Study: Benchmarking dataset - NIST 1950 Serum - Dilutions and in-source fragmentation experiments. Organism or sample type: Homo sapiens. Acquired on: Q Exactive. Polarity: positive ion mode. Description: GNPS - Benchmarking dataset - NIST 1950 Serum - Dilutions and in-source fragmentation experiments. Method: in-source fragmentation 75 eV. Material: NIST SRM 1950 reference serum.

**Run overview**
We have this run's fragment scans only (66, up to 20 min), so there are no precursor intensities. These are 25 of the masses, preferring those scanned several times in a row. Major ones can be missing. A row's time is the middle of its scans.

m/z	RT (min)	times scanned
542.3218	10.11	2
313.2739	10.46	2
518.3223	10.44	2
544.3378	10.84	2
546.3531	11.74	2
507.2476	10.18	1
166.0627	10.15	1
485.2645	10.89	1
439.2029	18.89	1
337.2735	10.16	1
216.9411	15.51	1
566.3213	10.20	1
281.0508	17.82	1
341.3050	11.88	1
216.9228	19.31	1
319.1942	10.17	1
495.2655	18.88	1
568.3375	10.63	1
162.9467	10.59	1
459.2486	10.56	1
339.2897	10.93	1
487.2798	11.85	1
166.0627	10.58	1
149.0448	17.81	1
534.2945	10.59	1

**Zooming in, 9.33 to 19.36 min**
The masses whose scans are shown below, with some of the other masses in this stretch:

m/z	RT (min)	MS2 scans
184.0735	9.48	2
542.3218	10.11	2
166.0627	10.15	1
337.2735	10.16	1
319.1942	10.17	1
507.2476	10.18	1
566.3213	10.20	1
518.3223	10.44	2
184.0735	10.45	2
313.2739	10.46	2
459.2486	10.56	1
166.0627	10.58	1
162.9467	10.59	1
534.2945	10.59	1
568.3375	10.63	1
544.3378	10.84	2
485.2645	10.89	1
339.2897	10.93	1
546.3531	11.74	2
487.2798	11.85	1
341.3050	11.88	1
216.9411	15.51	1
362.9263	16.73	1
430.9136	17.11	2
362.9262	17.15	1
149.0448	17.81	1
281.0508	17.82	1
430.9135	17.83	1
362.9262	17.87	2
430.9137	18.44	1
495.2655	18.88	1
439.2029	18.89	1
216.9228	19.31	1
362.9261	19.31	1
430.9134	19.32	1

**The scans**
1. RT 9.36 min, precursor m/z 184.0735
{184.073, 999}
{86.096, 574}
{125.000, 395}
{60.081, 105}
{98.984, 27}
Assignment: The ion is C5H15NO4P+.
Peak assignments: 60.081 C3H10N+ (loss of C2H5O4P) | 86.096 C5H12N+ (loss of H3PO4) | 98.984 H4O4P+ (loss of C5H11N) | 125.000 C2H6O4P+ (loss of C3H9N) | 184.073 C5H15NO4P+ (precursor)

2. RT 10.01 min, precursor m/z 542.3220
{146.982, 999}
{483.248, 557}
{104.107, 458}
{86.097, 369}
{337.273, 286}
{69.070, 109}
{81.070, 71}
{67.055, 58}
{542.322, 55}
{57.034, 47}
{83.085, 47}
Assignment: Ion C26H50NNaO7P+, likely [M+Na]+ of C26H50NO7P; structure open. Likely class: Glycerophospholipids.
Peak assignments: 57.034 C3H5O+ | 67.055 C5H7+ | 69.070 C5H9+ | 81.070 C6H9+ | 83.085 C6H11+ | 86.097 C5H12N+ | 104.107 C5H14NO+ | 146.982 C2H5NaO4P+ | 337.273 C21H37O3+ | 483.248 C23H41NaO7P+ (loss of C3H9N) | 542.322 C26H50NNaO7P+ (precursor)

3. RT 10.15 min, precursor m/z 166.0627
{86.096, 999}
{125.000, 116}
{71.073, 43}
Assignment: The ion is C5H13NO3P+.
Possible structures for C5H14NO4P [M+H-H2O]+ (probability): Phosphocholine, C[N+](C)(C)CCOP(=O)([O-])O 11% | not listed 89%
Peak assignments: 86.096 C5H12N+ (loss of HPO3)

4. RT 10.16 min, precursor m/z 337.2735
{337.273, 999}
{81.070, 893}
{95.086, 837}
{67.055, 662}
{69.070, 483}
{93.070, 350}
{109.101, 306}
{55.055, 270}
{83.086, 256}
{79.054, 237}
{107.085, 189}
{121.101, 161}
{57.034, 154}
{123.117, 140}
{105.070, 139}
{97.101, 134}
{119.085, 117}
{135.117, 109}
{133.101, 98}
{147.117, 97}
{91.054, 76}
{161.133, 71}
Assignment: The ion is C21H37O3+.
Peak assignments: 55.055 C4H7+ | 57.034 C3H5O+ | 67.055 C5H7+ | 69.070 C5H9+ | 79.054 C6H7+ | 81.070 C6H9+ | 83.086 C6H11+ | 91.054 C7H7+ | 93.070 C7H9+ | 95.086 C7H11+ | 97.101 C7H13+ | 105.070 C8H9+ | 107.085 C8H11+ | 109.101 C8H13+ | 119.085 C9H11+ | 121.101 C9H13+ | 123.117 C9H15+ | 133.101 C10H13+ | 135.117 C10H15+ | 147.117 C11H15+ (loss of C10H22O3) | 161.133 C12H17+ (loss of C9H20O3) | 337.273 C21H37O3+ (precursor)

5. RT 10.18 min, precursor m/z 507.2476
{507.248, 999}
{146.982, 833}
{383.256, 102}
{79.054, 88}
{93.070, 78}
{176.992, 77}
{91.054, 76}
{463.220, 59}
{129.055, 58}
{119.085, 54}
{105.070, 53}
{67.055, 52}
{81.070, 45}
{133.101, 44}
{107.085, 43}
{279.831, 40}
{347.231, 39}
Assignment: Tentative composition C25H41NaO7P+. This ion alone may not settle the call.
Peak assignments: 67.055 C5H7+ | 79.054 C6H7+ | 81.070 C6H9+ | 91.054 C7H7+ | 93.070 C7H9+ | 105.070 C8H9+ | 107.085 C8H11+ | 119.085 C9H11+ | 129.055 C6H9O3+ | 133.101 C10H13+ | 146.982 C2H5NaO4P+ | 176.992 C3H7NaO5P+ | 383.256 C23H36NaO3+ (loss of C2H5O4P) | 463.220 C23H37NaO6P+ (loss of C2H4O) | 507.248 C25H41NaO7P+ (precursor)

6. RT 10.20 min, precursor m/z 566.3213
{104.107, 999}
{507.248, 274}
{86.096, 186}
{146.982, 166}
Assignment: A weak lead: LPC 20:4, C28H50NO7P, [M+Na]+.
Peak assignments: 86.096 C5H12N+ | 104.107 C5H14NO+ | 146.982 C2H5NaO4P+ | 507.248 C25H41NaO7P+ (loss of C3H9N)

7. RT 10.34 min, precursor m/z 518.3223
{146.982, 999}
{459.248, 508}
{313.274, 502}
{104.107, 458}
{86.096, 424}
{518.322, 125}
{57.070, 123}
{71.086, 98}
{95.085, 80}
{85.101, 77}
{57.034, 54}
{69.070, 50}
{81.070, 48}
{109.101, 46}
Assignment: Lipid LPC 16:0 (C24H50NO7P, [M+Na]+), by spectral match. (lysophosphatidylcholine).
Peak assignments: 57.034 C3H5O+ | 57.070 C4H9+ | 69.070 C5H9+ | 71.086 C5H11+ | 81.070 C6H9+ | 85.101 C6H13+ | 86.096 C5H12N+ | 95.085 C7H11+ | 104.107 C5H14NO+ | 109.101 C8H13+ | 146.982 C2H5NaO4P+ | 313.274 C19H37O3+ | 459.248 C21H41NaO7P+ (loss of C3H9N) | 518.322 C24H50NNaO7P+ (precursor)

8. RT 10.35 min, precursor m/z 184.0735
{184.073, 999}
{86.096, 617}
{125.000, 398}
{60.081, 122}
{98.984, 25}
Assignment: The ion is C5H15NO4P+.
Peak assignments: 60.081 C3H10N+ (loss of C2H5O4P) | 86.096 C5H12N+ (loss of H3PO4) | 98.984 H4O4P+ (loss of C5H11N) | 125.000 C2H6O4P+ (loss of C3H9N) | 184.073 C5H15NO4P+ (precursor)

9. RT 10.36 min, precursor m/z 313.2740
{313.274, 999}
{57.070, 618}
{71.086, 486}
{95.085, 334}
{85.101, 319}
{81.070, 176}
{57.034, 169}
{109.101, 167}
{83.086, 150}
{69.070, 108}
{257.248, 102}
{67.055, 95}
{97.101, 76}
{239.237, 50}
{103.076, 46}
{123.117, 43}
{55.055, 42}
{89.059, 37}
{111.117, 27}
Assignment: The ion is C19H37O3+. Likely class: Glycerolipids.
Peak assignments: 55.055 C4H7+ | 57.034 C3H5O+ | 57.070 C4H9+ | 67.055 C5H7+ | 69.070 C5H9+ | 71.086 C5H11+ | 81.070 C6H9+ | 83.086 C6H11+ | 85.101 C6H13+ | 95.085 C7H11+ | 97.101 C7H13+ | 103.076 C5H11O2+ | 109.101 C8H13+ | 111.117 C8H15+ | 123.117 C9H15+ (loss of C10H22O3) | 239.237 C16H31O+ (loss of C3H6O2) | 257.248 C16H33O2+ (loss of C3H4O) | 313.274 C19H37O3+ (precursor)

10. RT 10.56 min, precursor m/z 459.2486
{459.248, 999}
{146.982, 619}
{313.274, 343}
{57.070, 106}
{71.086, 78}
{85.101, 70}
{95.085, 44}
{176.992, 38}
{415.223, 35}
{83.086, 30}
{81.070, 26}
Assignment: Tentative composition C21H41NaO7P+. Likely class: Glycerophospholipids.
Possible structures for C21H41O7P [M+Na]+ (probability): CCCCCCCCCCCCCCCC(=O)OCC(O)COP1(=O)OCCO1 (in silico) 12% | not listed 88%
Peak assignments: 57.070 C4H9+ | 71.086 C5H11+ | 81.070 C6H9+ | 83.086 C6H11+ | 85.101 C6H13+ | 95.085 C7H11+ | 146.982 C2H5NaO4P+ | 176.992 C3H7NaO5P+ | 313.274 C19H37O3+ (loss of C2H4NaO4P) | 459.248 C21H41NaO7P+ (precursor)

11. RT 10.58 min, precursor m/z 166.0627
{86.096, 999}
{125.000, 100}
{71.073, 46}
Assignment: The ion is C5H13NO3P+.
Possible structures for C5H14NO4P [M+H-H2O]+ (probability): Phosphocholine, C[N+](C)(C)CCOP(=O)([O-])O 11% | not listed 89%
Peak assignments: 86.096 C5H12N+ (loss of HPO3)

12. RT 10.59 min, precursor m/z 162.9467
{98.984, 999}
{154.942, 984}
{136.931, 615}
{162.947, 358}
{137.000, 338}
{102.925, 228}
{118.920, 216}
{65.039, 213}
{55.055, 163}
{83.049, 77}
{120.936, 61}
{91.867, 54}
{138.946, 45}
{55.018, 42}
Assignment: Reads as inorganic or metal-containing ion.

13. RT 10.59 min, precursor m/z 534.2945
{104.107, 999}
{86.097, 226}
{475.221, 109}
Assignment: Probably LPC 16:0, C24H50NO7P, as [M+K]+.
Peak assignments: 86.097 C5H12N+ | 104.107 C5H14NO+ | 475.221 C21H41KO7P+ (loss of C3H9N)

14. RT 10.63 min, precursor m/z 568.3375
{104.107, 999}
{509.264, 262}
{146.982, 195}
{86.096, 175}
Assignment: A weak lead: LPC 20:3, C28H52NO7P, [M+Na]+.
Peak assignments: 86.096 C5H12N+ | 104.107 C5H14NO+ | 146.982 C2H5NaO4P+ | 509.264 C25H43NaO7P+ (loss of C3H9N)

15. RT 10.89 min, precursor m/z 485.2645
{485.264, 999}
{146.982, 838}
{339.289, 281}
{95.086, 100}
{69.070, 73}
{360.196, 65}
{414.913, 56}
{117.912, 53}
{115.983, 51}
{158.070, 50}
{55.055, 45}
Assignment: Tentative composition C23H43NaO7P+.
Possible structures for C23H43O7P [M+Na]+ (probability): CCCCCCCCC=CCCCCCCCC(=O)OCC(O)COP1(=O)OCCO1 (in silico) 13% | not listed 87%
Peak assignments: 55.055 C4H7+ | 69.070 C5H9+ | 95.086 C7H11+ | 146.982 C2H5NaO4P+ | 339.289 C21H39O3+ (loss of C2H4NaO4P) | 485.264 C23H43NaO7P+ (precursor)

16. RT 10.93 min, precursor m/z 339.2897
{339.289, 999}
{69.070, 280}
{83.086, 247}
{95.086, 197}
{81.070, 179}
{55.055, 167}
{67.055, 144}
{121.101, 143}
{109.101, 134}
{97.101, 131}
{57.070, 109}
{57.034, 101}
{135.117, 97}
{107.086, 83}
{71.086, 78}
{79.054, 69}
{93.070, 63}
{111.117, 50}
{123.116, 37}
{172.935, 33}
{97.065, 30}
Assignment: The ion is C21H39O3+. Likely class: Glycerolipids.
Peak assignments: 55.055 C4H7+ | 57.034 C3H5O+ | 57.070 C4H9+ | 67.055 C5H7+ | 69.070 C5H9+ | 71.086 C5H11+ | 79.054 C6H7+ | 81.070 C6H9+ | 83.086 C6H11+ | 93.070 C7H9+ | 95.086 C7H11+ | 97.065 C6H9O+ | 97.101 C7H13+ | 107.086 C8H11+ | 109.101 C8H13+ | 111.117 C8H15+ | 121.101 C9H13+ | 123.116 C9H15+ | 135.117 C10H15+ | 339.289 C21H39O3+ (precursor)

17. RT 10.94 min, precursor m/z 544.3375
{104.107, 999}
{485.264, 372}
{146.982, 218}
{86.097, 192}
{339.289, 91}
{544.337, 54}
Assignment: Lipid LPC 18:1 (C26H52NO7P, [M+Na]+), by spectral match. Double-bond position and branching are not determined. Compound class: lysophosphatidylcholine.
Peak assignments: 86.097 C5H12N+ | 104.107 C5H14NO+ | 146.982 C2H5NaO4P+ | 339.289 C21H39O3+ | 485.264 C23H43NaO7P+ (loss of C3H9N) | 544.337 C26H52NNaO7P+ (precursor)

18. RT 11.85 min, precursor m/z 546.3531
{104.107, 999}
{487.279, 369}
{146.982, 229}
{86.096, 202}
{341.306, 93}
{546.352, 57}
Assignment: Lipid LPC 18:0 (C26H54NO7P, [M+Na]+), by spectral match. (lysophosphatidylcholine).
Peak assignments: 86.096 C5H12N+ | 104.107 C5H14NO+ | 146.982 C2H5NaO4P+ | 341.306 C21H41O3+ | 487.279 C23H45NaO7P+ (loss of C3H9N) | 546.352 C26H54NNaO7P+ (precursor)

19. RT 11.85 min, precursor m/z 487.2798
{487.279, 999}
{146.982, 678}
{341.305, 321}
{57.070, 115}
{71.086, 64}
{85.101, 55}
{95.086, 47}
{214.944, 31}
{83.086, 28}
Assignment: Ion C23H45NaO7P+, likely [M+Na]+ of C23H45O7P; structure open. Likely class: Glycerophospholipids.
Possible structures for C23H45O7P [M+Na]+ (probability): CCCCCCCCCCCCCCCCCC(=O)OCC(O)COP1(=O)OCCO1 (in silico) 19% | not listed 81%
Peak assignments: 57.070 C4H9+ | 71.086 C5H11+ | 83.086 C6H11+ | 85.101 C6H13+ | 95.086 C7H11+ | 146.982 C2H5NaO4P+ | 341.305 C21H41O3+ (loss of C2H4NaO4P) | 487.279 C23H45NaO7P+ (precursor)

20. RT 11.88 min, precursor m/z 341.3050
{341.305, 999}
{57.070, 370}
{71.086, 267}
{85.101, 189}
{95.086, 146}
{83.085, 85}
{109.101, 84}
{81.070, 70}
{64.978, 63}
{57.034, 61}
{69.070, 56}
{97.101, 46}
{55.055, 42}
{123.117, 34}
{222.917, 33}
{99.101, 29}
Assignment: The ion is C21H41O3+. Likely class: Glycerolipids.
Peak assignments: 55.055 C4H7+ | 57.034 C3H5O+ | 57.070 C4H9+ | 69.070 C5H9+ | 71.086 C5H11+ | 81.070 C6H9+ | 83.085 C6H11+ | 85.101 C6H13+ | 95.086 C7H11+ | 97.101 C7H13+ | 109.101 C8H13+ | 123.117 C9H15+ | 341.305 C21H41O3+ (precursor)

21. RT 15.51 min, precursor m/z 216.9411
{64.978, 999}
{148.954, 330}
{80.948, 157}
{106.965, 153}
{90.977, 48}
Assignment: Reads as inorganic or metal-containing ion.

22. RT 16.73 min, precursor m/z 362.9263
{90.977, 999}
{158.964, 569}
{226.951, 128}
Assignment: Reads as salt cluster ion.

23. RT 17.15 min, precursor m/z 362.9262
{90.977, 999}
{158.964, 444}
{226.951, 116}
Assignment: Reads as salt cluster ion.

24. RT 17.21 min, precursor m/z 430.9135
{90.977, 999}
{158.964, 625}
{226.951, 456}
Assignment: Reads as salt cluster ion.

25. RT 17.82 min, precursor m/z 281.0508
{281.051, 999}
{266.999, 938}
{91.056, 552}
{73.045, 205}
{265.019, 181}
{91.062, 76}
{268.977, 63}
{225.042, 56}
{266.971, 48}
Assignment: Reads as siloxane background ion.

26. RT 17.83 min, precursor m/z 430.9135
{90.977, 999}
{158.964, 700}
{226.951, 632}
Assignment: Reads as salt cluster ion.

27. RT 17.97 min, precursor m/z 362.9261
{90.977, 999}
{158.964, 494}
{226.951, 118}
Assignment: Reads as salt cluster ion.

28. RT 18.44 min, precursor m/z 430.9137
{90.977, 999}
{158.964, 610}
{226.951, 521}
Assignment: Reads as salt cluster ion.

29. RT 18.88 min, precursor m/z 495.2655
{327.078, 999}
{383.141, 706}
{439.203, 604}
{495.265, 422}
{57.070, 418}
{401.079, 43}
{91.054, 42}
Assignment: Ion C30H40O4P+, likely [M+H]+ of C30H39O4P; structure open.
Possible structures for C30H39O4P [M+H]+ (probability): tris(4-tert-butylphenyl) phosphate, CC(C)(C)c1ccc(OP(=O)(Oc2ccc(C(C)(C)C)cc2)Oc2ccc(C(C)(C)C)cc2)cc1 23% | Tris(tert-butylphenyl) phosphate, CC(C)(C)c1ccccc1OP(=O)(Oc1ccccc1C(C)(C)C)Oc1ccccc1C(C)(C)C 8% | not listed 69%
Peak assignments: 57.070 C4H9+ | 91.054 C7H7+ | 327.078 C18H16O4P+ (loss of C12H24) | 383.141 C22H24O4P+ (loss of C8H16) | 439.203 C26H32O4P+ (loss of C4H8) | 495.265 C30H40O4P+ (precursor)

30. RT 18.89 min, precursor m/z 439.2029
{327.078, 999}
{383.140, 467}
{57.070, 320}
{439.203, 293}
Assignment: Ion C26H32O4P+, likely [M+H]+ of C26H31O4P; structure open.
Possible structures for C26H31O4P [M+H]+ (probability): bis(4-tert-butylphenyl) phenyl phosphate, CC(C)(C)c1ccc(OP(=O)(Oc2ccccc2)Oc2ccc(C(C)(C)C)cc2)cc1 16% | bis(2-tert-butylphenyl) phenyl phosphate, CC(C)(C)c1ccccc1OP(=O)(Oc1ccccc1)Oc1ccccc1C(C)(C)C 15% | (2,4-ditert-butylphenyl) diphenyl phosphate, CC(C)(C)c1ccc(OP(=O)(Oc2ccccc2)Oc2ccccc2)c(C(C)(C)C)c1 5% | bis(3-tert-butylphenyl) phenyl phosphate, CC(C)(C)c1cccc(OP(=O)(Oc2ccccc2)Oc2cccc(C(C)(C)C)c2)c1 3% | not listed 61%
Peak assignments: 57.070 C4H9+ | 327.078 C18H16O4P+ (loss of C8H16) | 383.140 C22H24O4P+ (loss of C4H8) | 439.203 C26H32O4P+ (precursor)

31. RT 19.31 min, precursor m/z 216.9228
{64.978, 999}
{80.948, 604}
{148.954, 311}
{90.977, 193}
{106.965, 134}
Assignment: Reads as inorganic or metal-containing ion.

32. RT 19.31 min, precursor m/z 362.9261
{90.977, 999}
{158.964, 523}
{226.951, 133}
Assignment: Reads as salt cluster ion.

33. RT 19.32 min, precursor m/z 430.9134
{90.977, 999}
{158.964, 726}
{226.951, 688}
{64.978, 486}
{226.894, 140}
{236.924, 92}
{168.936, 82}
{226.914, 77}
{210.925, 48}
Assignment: Reads as salt cluster ion.

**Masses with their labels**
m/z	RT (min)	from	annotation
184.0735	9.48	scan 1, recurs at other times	C5H15NO4P+ (perhaps background, or a peak's tail)
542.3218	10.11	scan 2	probably C26H50NO7P [M+Na]+
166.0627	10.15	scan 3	C5H13NO3P+
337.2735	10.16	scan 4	C21H37O3+
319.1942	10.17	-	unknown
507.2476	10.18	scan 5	tentatively C25H41NaO7P+
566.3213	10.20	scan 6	tentatively LPC 20:4, C28H50NO7P [M+Na]+
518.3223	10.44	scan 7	putatively LPC 16:0, C24H50NO7P [M+Na]+
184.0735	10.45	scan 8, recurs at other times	C5H15NO4P+ (perhaps background, or a peak's tail)
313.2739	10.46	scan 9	C19H37O3+
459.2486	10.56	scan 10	tentatively C21H41NaO7P+
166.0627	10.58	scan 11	C5H13NO3P+
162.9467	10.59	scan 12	probably an inorganic or metal-containing ion
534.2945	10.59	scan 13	likely LPC 16:0, C24H50NO7P [M+K]+
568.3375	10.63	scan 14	tentatively LPC 20:3, C28H52NO7P [M+Na]+
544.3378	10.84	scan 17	putatively LPC 18:1, C26H52NO7P [M+Na]+
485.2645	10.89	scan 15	tentatively C23H43NaO7P+
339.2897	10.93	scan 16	C21H39O3+
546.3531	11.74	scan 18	putatively LPC 18:0, C26H54NO7P [M+Na]+
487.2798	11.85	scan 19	probably C23H45O7P [M+Na]+
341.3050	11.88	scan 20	C21H41O3+
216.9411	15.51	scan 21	probably an inorganic or metal-containing ion
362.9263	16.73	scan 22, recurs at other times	probably a salt cluster ion (perhaps background, or a peak's tail)
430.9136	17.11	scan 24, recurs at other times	probably a salt cluster ion (perhaps background, or a peak's tail)
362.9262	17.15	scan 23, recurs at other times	probably a salt cluster ion (perhaps background, or a peak's tail)
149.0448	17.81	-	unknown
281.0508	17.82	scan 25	probably a siloxane background ion
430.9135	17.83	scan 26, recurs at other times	probably a salt cluster ion (perhaps background, or a peak's tail)
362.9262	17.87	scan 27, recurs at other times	probably a salt cluster ion (perhaps background, or a peak's tail)
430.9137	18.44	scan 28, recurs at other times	probably a salt cluster ion (perhaps background, or a peak's tail)
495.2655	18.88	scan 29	probably C30H39O4P [M+H]+
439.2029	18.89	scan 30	probably C26H31O4P [M+H]+
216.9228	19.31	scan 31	probably an inorganic or metal-containing ion
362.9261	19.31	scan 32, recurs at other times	probably a salt cluster ion (perhaps background, or a peak's tail)
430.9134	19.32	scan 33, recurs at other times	probably a salt cluster ion (perhaps background, or a peak's tail)